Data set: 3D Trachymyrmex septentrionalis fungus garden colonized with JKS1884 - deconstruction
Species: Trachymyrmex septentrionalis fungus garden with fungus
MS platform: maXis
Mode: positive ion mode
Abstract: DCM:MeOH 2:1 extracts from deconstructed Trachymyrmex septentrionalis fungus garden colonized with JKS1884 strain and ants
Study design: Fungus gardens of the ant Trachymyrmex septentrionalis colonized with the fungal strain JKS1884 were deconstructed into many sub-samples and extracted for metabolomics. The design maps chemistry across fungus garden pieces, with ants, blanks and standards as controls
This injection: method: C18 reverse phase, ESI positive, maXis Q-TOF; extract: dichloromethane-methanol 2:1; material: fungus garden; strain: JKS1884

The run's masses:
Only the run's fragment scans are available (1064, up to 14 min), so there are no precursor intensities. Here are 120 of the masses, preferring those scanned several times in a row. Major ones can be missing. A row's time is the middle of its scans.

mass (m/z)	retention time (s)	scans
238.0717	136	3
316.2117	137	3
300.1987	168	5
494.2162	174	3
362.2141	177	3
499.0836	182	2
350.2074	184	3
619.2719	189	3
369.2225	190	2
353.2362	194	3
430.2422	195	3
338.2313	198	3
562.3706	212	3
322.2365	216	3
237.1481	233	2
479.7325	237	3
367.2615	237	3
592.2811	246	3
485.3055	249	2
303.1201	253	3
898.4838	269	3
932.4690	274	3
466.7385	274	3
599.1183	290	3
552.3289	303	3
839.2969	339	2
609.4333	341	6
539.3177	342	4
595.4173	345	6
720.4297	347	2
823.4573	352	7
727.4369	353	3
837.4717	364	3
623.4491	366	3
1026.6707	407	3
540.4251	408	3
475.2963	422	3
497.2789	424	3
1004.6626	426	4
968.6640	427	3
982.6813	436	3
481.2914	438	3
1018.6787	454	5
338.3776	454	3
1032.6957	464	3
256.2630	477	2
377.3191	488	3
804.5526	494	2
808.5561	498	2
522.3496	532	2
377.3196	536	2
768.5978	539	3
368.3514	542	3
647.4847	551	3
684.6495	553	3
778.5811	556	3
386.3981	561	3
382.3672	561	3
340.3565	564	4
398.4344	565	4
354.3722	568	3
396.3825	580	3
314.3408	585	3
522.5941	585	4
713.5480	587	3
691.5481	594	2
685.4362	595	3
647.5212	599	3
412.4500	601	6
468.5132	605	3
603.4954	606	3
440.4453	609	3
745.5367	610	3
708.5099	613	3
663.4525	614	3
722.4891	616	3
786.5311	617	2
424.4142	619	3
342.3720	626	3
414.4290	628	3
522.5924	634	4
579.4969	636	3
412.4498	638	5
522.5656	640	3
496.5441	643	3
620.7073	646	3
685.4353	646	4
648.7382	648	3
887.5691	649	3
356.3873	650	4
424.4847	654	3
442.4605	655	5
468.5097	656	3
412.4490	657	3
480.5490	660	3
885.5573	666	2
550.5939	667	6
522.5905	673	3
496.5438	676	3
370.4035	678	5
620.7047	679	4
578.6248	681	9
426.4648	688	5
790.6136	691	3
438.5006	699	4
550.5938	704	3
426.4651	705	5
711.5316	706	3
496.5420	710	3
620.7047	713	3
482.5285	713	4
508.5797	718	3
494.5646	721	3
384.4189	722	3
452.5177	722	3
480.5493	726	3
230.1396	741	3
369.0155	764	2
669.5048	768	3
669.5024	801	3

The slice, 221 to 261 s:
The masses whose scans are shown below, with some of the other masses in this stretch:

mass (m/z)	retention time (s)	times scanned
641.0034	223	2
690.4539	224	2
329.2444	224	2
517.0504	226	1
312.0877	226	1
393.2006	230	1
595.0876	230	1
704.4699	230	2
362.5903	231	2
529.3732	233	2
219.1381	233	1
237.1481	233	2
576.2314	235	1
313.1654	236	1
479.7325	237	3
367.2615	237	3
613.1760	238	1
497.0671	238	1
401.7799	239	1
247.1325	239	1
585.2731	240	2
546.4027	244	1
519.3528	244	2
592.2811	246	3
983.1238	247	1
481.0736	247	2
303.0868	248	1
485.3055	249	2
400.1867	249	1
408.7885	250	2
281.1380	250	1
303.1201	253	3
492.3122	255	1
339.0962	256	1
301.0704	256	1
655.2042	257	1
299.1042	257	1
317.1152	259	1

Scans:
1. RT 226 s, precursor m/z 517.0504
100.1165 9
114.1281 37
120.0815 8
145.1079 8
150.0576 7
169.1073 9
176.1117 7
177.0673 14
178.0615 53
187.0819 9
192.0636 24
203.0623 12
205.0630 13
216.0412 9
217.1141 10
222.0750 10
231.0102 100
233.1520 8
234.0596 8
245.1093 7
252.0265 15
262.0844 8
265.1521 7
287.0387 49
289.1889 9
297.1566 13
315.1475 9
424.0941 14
C20H22ClN2O8S2+; most likely C20H21ClN2O8S2 as [M+H]+. No structure assigned. A better scan would help confirm this.
Fragment ions: 114.1281 C7H16N+; 120.0815 C8H10N+; 177.0673 C8H14ClO2+; 203.0623 C13H12Cl+; 205.0630 C9H14ClO3+; 234.0596 C12H12NO2S+; 245.1093 C16H18Cl+; 252.0265 C8H11ClNO6+; 262.0844 C11H17ClNO4+
Possible structures for C20H21ClN2O8S2 [M+H]+ (probability): COc1ccc(C2SSC34CC5(O)C(Cl)C=CC(O)C5ON3C(=O)C2NC4=O)c(O)c1OC 0.29; COc1cc(C2SSC34CC5(O)C(Cl)C=CC(O)C5ON3C(=O)C2NC4=O)cc(O)c1OC 0.05; COc1cc(OC)c(O)c(C2SSC34CC5(O)C(Cl)C=CC(O)C5ON3C(=O)C2NC4=O)c1 0.04; other 0.62

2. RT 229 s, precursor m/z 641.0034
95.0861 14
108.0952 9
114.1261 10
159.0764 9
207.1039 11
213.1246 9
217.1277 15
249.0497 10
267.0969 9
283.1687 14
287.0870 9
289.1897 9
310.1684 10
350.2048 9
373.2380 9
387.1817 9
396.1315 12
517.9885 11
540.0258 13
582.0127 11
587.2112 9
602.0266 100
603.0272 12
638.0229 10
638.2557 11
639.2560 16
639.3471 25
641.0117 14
Small ions: 159.0764 C6H11N2O3+, 95.0861 C7H11+. No confident formula. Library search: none.

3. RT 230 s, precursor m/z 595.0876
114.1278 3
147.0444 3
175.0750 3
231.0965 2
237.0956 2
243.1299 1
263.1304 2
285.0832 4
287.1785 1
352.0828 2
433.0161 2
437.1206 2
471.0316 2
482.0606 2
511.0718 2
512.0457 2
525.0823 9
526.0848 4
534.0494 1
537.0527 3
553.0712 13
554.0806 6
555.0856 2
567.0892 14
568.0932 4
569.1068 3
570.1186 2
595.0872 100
Small ions: 114.1278 C7H16N+. No confident formula. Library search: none.

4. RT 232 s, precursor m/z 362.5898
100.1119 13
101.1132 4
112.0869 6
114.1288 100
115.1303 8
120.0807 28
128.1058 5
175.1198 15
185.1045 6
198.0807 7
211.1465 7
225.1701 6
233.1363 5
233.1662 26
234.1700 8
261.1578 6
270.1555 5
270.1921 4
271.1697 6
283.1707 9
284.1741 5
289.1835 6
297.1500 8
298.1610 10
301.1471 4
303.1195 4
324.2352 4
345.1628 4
Small ions: 120.0807 C8H10N+, 114.1288 C7H16N+, 112.0869 C5H10N3+, 100.1119 C6H14N+. Often a marker: 120.0807 (phenylalanine immonium); isomers are possible. No confident formula. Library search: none.

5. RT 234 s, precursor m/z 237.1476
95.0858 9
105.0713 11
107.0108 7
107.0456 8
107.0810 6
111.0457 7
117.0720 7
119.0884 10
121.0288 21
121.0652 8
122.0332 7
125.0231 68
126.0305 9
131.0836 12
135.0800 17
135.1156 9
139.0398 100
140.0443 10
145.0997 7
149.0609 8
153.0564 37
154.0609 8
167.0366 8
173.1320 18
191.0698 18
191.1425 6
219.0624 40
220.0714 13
C14H21O3+; most likely C14H20O3 as [M+H]+. No structure assigned.
Fragment ions: 95.0858 C7H11+ (C7H10O3 lost); 121.0288 C7H5O2+ (C7H16O lost); 121.0652 C8H9O+ (C6H12O2 lost); 125.0231 C6H5O3+ (C8H16 lost); 135.0800 C9H11O+ (C5H10O2 lost); 139.0398 C7H7O3+ (C7H14 lost); 149.0609 C9H9O2+ (C5H12O lost); 173.1320 C13H17+ (CH2O2 + H2O lost); 191.1425 C13H19O+ (CH2O2 lost)
Possible structures for C14H20O3 [M+H]+ (probability): 3-[(E)-dec-1-enyl]furan-2,5-dione, CCCCCCCCC=CC1=CC(=O)OC1=O 0.19; 3-(8-methylnon-1-enyl)furan-2,5-dione, CC(C)CCCCCC=CC1=CC(=O)OC1=O 0.04; other 0.77

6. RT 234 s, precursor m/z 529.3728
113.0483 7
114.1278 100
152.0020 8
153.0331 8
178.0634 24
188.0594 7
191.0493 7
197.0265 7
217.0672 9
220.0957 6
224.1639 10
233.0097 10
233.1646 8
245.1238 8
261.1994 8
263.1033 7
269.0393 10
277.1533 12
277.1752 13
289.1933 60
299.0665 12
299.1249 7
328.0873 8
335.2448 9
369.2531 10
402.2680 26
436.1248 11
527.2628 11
Small ions: 114.1278 C7H16N+. No confident formula. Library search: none.

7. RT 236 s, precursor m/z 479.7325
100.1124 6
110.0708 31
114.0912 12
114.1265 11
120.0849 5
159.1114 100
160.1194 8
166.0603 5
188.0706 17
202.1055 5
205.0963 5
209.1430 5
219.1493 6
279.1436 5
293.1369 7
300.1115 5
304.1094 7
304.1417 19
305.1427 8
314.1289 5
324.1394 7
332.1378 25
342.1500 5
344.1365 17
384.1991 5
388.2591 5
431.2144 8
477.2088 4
Small ions: 110.0708 C5H8N3+, 100.1124 C6H14N+. Often a marker: 110.0708 (histidine immonium); isomers are possible. No confident formula. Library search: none.

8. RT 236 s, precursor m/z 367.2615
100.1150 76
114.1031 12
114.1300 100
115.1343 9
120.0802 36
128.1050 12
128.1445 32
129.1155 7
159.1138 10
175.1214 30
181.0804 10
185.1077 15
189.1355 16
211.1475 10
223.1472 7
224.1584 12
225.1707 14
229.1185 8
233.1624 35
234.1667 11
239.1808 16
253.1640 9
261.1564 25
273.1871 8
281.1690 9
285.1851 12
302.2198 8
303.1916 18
Small ions: 128.1445 C8H18N+, 120.0802 C8H10N+. Often a marker: 120.0802 (phenylalanine immonium); isomers are possible. No confident formula. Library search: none.

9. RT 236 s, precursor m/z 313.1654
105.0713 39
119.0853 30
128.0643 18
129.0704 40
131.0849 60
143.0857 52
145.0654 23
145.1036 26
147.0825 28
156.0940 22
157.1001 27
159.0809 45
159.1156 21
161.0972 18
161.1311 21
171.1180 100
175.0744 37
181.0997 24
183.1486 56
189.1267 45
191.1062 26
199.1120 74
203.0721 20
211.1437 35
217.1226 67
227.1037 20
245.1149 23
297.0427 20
C16H25O6+; most likely C16H24O6 as [M+H]+. No structure assigned. Class: Prenol lipids.
Fragment ions: 119.0853 C9H11+ (C7H14O6 lost); 129.0704 C10H9+; 131.0849 C10H11+ (C6H14O6 lost); 143.0857 C11H11+; 145.0654 C10H9O+; 156.0940 C12H12+•; 159.0809 C11H11O+; 161.0972 C11H13O+ (C5H12O5 lost); 171.1180 C13H15+; 189.1267 C13H17O+ (C3H8O5 lost); 191.1062 C12H15O2+ (C4H10O4 lost); 199.1120 C14H15O+; 217.1226 C14H17O2+
Possible structures for C16H24O6 [M+H]+ (probability): Trichoderonic acid A, COCC1(O)CCC(C(C)C)C2C=C(C(=O)O)COC(=O)C21 0.10; other 0.90

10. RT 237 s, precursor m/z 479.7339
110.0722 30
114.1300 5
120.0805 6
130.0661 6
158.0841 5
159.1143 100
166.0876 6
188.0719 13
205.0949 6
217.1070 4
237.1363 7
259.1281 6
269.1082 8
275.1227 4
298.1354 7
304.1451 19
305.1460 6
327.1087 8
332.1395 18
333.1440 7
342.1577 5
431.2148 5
Small ions: 130.0661 C9H8N+, 120.0805 C8H10N+. No confident formula. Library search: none.

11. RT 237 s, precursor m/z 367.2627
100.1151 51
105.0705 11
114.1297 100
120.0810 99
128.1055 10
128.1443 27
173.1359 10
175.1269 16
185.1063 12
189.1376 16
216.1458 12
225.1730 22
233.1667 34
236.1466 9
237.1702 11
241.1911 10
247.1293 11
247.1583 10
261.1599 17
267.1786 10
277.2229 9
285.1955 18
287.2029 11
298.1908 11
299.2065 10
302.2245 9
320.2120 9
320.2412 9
Small ions: 128.1443 C8H18N+, 120.0810 C8H10N+, 105.0705 C8H9+. Often a marker: 120.0810 (phenylalanine immonium); isomers are possible. No confident formula. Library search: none.

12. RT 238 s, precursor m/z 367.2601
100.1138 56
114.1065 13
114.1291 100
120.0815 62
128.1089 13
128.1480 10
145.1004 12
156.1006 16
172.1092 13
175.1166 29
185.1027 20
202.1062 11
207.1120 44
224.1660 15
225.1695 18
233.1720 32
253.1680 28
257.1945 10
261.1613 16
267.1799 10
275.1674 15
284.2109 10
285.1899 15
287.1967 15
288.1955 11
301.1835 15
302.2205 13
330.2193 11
Small ions: 120.0815 C8H10N+. Often a marker: 120.0815 (phenylalanine immonium); isomers are possible. No confident formula. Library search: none.

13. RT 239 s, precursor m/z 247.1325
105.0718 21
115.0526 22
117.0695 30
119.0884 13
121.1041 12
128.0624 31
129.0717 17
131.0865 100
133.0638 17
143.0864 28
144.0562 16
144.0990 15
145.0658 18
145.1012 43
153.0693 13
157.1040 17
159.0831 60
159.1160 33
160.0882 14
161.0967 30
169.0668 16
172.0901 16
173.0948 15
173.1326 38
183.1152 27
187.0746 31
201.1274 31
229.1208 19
The ion is C15H19O3+.
Fragment ions: 117.0695 C9H9+ (C6H10O3 lost); 128.0624 C10H8+•; 131.0865 C10H11+ (C5H8O3 lost); 143.0864 C11H11+ (C4H8O3 lost); 145.0658 C10H9O+ (C5H10O2 lost); 145.1012 C11H13+ (C4H6O3 lost); 153.0693 C12H9+; 161.0967 C11H13O+ (C4H6O2 lost); 173.1326 C13H17+ (C2H2O3 lost); 187.0746 C12H11O2+ (C3H8O lost); 201.1274 C14H17O+ (CH2O2 lost)

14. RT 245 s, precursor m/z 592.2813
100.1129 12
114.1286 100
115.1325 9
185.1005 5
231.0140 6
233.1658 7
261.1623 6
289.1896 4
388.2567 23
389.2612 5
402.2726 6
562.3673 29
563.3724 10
Small ions: 114.1286 C7H16N+, 100.1129 C6H14N+. No confident formula. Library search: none.

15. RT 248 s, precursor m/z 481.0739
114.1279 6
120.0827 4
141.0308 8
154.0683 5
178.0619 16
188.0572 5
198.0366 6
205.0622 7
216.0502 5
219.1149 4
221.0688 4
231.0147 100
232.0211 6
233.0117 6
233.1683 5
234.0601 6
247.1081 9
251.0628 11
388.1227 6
C20H21N2O8S2+; most likely C20H20N2O8S2 as [M+H]+. No structure assigned.
Fragment ions: 154.0683 C8H12NS+; 178.0619 C10H10O3+•; 188.0572 C8H14NS2+; 198.0366 C12H8NS+; 205.0622 C10H9N2O3+; 216.0502 C8H10NO6+; 233.0117 C8H9O6S+; 234.0601 C8H12NO7+; 247.1081 C13H15N2O3+; 251.0628 C15H11N2S+
Possible structures for C20H20N2O8S2 [M+H]+ (probability): Gliovirin, COc1ccc(C2SSC34CC56OC5C=CC(O)C6ON3C(=O)C2NC4=O)c(O)c1OC 0.17; COc1ccc(C2SC3NC(=O)C4(CC56OC5C=CC(O)C6ON4C3=O)S2)c(O)c1OC 0.06; other 0.77

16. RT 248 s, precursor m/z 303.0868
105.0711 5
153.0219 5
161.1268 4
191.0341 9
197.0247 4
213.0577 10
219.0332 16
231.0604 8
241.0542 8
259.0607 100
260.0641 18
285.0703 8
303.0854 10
Ion formula probably C16H15O6+. A better scan would help confirm this.
Fragment ions: 105.0711 C8H9+ (C8H6O6 lost); 191.0341 C10H7O4+ (C6H8O2 lost); 259.0607 C14H11O5+ (C2H4O lost); 303.0854 C16H15O6+ (precursor)

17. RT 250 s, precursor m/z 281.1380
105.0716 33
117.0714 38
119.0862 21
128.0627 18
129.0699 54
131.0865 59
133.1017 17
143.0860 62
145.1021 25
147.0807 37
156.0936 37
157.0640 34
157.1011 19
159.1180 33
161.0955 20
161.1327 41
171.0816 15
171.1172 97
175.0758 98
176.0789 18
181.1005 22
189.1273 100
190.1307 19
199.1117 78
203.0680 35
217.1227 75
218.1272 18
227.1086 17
C15H21O5+; most likely C15H20O5 as [M+H]+. No structure assigned.
Fragment ions: 119.0862 C9H11+ (C6H10O5 lost); 128.0627 C10H8+•; 129.0699 C10H9+ (C5H12O5 lost); 131.0865 C10H11+ (C5H10O5 lost); 133.1017 C10H13+ (C5H8O5 lost); 143.0860 C11H11+ (C4H10O5 lost); 145.1021 C11H13+ (C4H8O5 lost); 147.0807 C10H11O+ (C5H10O4 lost); 156.0936 C12H12+•; 157.1011 C12H13+ (C3H8O5 lost); 159.1180 C12H15+ (C3H6O5 lost); 161.0955 C11H13O+ (C4H8O4 lost); 161.1327 C12H17+ (C3H4O5 lost); 171.0816 C12H11O+; 171.1172 C13H15+ (C2H6O5 lost); 175.0758 C11H11O2+ (C4H10O3 lost); 181.1005 C14H13+; 189.1273 C13H17O+ (C2H4O4 lost); 199.1117 C14H15O+; 217.1227 C14H17O2+ (CH2O2 + H2O lost)
Possible structures for C15H20O5 [M+H]+ (probability): Koningic acid, CC(C)C1CCC2(CO2)C2C(=O)OCC(C(=O)O)=CC12 0.25; CC(C)C1CCC2=C(C(=O)OC2)C1C=C(CO)C(=O)O 0.15; aspergilloid C, CC(C)C1CCC(C(=O)O)C2C(=O)CC(C(=O)O)=CC12 0.05; other 0.55

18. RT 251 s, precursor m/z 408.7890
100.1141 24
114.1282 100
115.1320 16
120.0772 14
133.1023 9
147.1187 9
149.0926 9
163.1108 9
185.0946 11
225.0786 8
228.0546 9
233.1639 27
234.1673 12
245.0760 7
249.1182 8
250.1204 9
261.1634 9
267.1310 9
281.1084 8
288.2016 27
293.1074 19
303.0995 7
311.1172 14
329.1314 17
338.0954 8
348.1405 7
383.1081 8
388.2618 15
Small ions: 133.1023 C10H13+, 114.1282 C7H16N+. No confident formula. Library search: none.

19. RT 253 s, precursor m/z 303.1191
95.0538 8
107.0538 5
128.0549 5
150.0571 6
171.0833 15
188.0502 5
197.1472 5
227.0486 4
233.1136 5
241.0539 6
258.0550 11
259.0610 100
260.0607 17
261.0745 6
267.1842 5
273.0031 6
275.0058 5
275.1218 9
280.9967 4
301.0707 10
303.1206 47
Comes out with scan 17, and together they fit one molecule, C15H20O5, as [M+H]+ there and [M+Na]+ here. That would make the ion C15H20NaO5+.

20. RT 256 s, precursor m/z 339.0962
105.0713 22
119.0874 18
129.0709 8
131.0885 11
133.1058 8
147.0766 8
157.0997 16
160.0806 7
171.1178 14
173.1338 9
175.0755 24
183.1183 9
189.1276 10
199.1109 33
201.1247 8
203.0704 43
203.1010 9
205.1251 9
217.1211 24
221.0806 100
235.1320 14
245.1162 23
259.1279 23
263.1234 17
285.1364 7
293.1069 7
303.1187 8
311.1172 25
[M+Na]+ of C15H21ClO5; probably Heptelidic acid chlorohydrin, CC(C)C1CCC(O)(CCl)C2C(=O)OCC(C(=O)O)=CC12 or a near isomer. Class: Prenol lipids.
Fragment ions: 129.0709 C10H9+; 171.1178 C13H15+; 175.0755 C11H11O2+; 189.1276 C13H17O+ (C2H4ClNaO4 lost); 201.1247 C12H18NaO+ (C3H3ClO4 lost); 203.0704 C12H11O3+; 217.1211 C12H18NaO2+ (C3H3ClO3 lost); 221.0806 C12H13O4+; 245.1162 C13H18NaO3+ (C2H3ClO2 lost)
Possible structures for C15H21ClO5 [M+Na]+ (probability): Heptelidic acid chlorohydrin, CC(C)C1CCC(O)(CCl)C2C(=O)OCC(C(=O)O)=CC12 0.49; other 0.51

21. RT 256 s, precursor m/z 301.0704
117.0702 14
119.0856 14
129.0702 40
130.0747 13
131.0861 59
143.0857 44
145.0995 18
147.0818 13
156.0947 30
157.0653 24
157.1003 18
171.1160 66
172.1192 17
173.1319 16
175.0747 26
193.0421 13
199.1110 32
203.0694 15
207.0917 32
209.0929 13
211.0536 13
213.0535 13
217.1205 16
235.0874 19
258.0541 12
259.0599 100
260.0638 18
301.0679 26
The ion is C16H13O6+.

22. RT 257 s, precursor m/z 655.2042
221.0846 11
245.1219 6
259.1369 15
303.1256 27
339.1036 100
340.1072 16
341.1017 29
Elutes with scan 20, and together they fit one molecule, C15H21ClO5, as [M+Na]+ there and [2M+Na]+ here. Tentatively Heptelidic acid chlorohydrin, CC(C)C1CCC(O)(CCl)C2C(=O)OCC(C(=O)O)=CC12 (C15H21ClO5, [2M+Na]+). Class: Prenol lipids. Another ion of the same compound would help confirm this.
Fragment ions: 303.1256 C14H26Cl2NaO+; 339.1036 C23H15O3+

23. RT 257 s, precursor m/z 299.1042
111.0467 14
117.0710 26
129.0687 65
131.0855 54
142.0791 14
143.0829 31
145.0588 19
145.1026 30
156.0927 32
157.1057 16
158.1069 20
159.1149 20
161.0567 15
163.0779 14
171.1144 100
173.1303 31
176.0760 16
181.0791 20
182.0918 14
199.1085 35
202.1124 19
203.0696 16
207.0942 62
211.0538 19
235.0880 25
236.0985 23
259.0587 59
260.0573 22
The ion is C15H20ClO4+. Another ion of the same compound would help confirm this. Some main peaks are unassigned, so the spectrum may be mixed.

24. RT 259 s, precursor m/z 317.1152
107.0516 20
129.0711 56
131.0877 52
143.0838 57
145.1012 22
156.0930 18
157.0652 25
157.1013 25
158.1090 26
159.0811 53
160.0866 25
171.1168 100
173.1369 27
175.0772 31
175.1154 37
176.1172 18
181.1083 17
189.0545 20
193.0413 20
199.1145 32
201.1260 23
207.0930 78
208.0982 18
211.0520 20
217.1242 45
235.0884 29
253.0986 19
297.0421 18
Comes out with scan 20, and the two masses fit one molecule, C15H21ClO5, as [M+Na]+ there and [M+H]+ here. Tentatively Heptelidic acid chlorohydrin, CC(C)C1CCC(O)(CCl)C2C(=O)OCC(C(=O)O)=CC12 (C15H21ClO5, [M+H]+).

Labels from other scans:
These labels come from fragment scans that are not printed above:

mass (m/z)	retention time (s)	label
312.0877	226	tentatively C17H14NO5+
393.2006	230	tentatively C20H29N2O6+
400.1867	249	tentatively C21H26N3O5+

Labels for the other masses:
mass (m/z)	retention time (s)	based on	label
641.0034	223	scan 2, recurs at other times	unknown (perhaps background, or a peak's tail)
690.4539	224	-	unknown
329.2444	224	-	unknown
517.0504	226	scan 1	probably C20H21ClN2O8S2 [M+H]+
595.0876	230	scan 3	unknown
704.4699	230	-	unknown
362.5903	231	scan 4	unknown
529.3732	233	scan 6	unknown
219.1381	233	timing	probably [M+H-H2O]+ of the molecule that gives 237.1481 (C14H20O3)
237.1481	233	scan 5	probably C14H20O3 [M+H]+
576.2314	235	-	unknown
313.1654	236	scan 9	probably C16H24O6 [M+H]+
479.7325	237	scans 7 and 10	unknown
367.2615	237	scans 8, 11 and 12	unknown
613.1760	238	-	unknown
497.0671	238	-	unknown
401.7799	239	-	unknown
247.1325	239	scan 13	C15H19O3+
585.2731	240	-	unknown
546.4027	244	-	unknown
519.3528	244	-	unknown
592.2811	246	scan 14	unknown
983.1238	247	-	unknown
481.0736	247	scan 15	probably C20H20N2O8S2 [M+H]+
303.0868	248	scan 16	tentatively C16H15O6+
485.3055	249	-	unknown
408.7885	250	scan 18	unknown
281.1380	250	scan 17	probably C15H20O5 [M+H]+
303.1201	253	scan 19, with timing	probably [M+Na]+ of the molecule that gives 281.1380 (C15H20O5)
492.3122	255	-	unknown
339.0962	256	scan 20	likely Heptelidic acid chlorohydrin or an isomer, C15H21ClO5 [M+Na]+
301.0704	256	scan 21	probably C16H13O6+
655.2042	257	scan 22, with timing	probably [2M+Na]+ of the molecule that gives 339.0962 (likely Heptelidic acid chlorohydrin or an isomer)
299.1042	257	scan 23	probably C15H20ClO4+ (the spectrum may be mixed)
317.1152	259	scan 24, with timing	probably [M+H]+ of the molecule that gives 339.0962 (likely Heptelidic acid chlorohydrin or an isomer)

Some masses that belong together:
- At 233 s, 2 masses probably come from one molecule, C14H20O3: 237.1481 [M+H]+ and 219.1381 [M+H-H2O]+.
- At 250 s, 2 masses probably come from one molecule, C15H20O5: 281.1380 [M+H]+ and 303.1201 [M+Na]+.
- At 256 s, 3 masses probably come from one molecule, likely Heptelidic acid chlorohydrin or an isomer (C15H21ClO5): 339.0962 [M+Na]+, 317.1152 [M+H]+ and 655.2042 [2M+Na]+.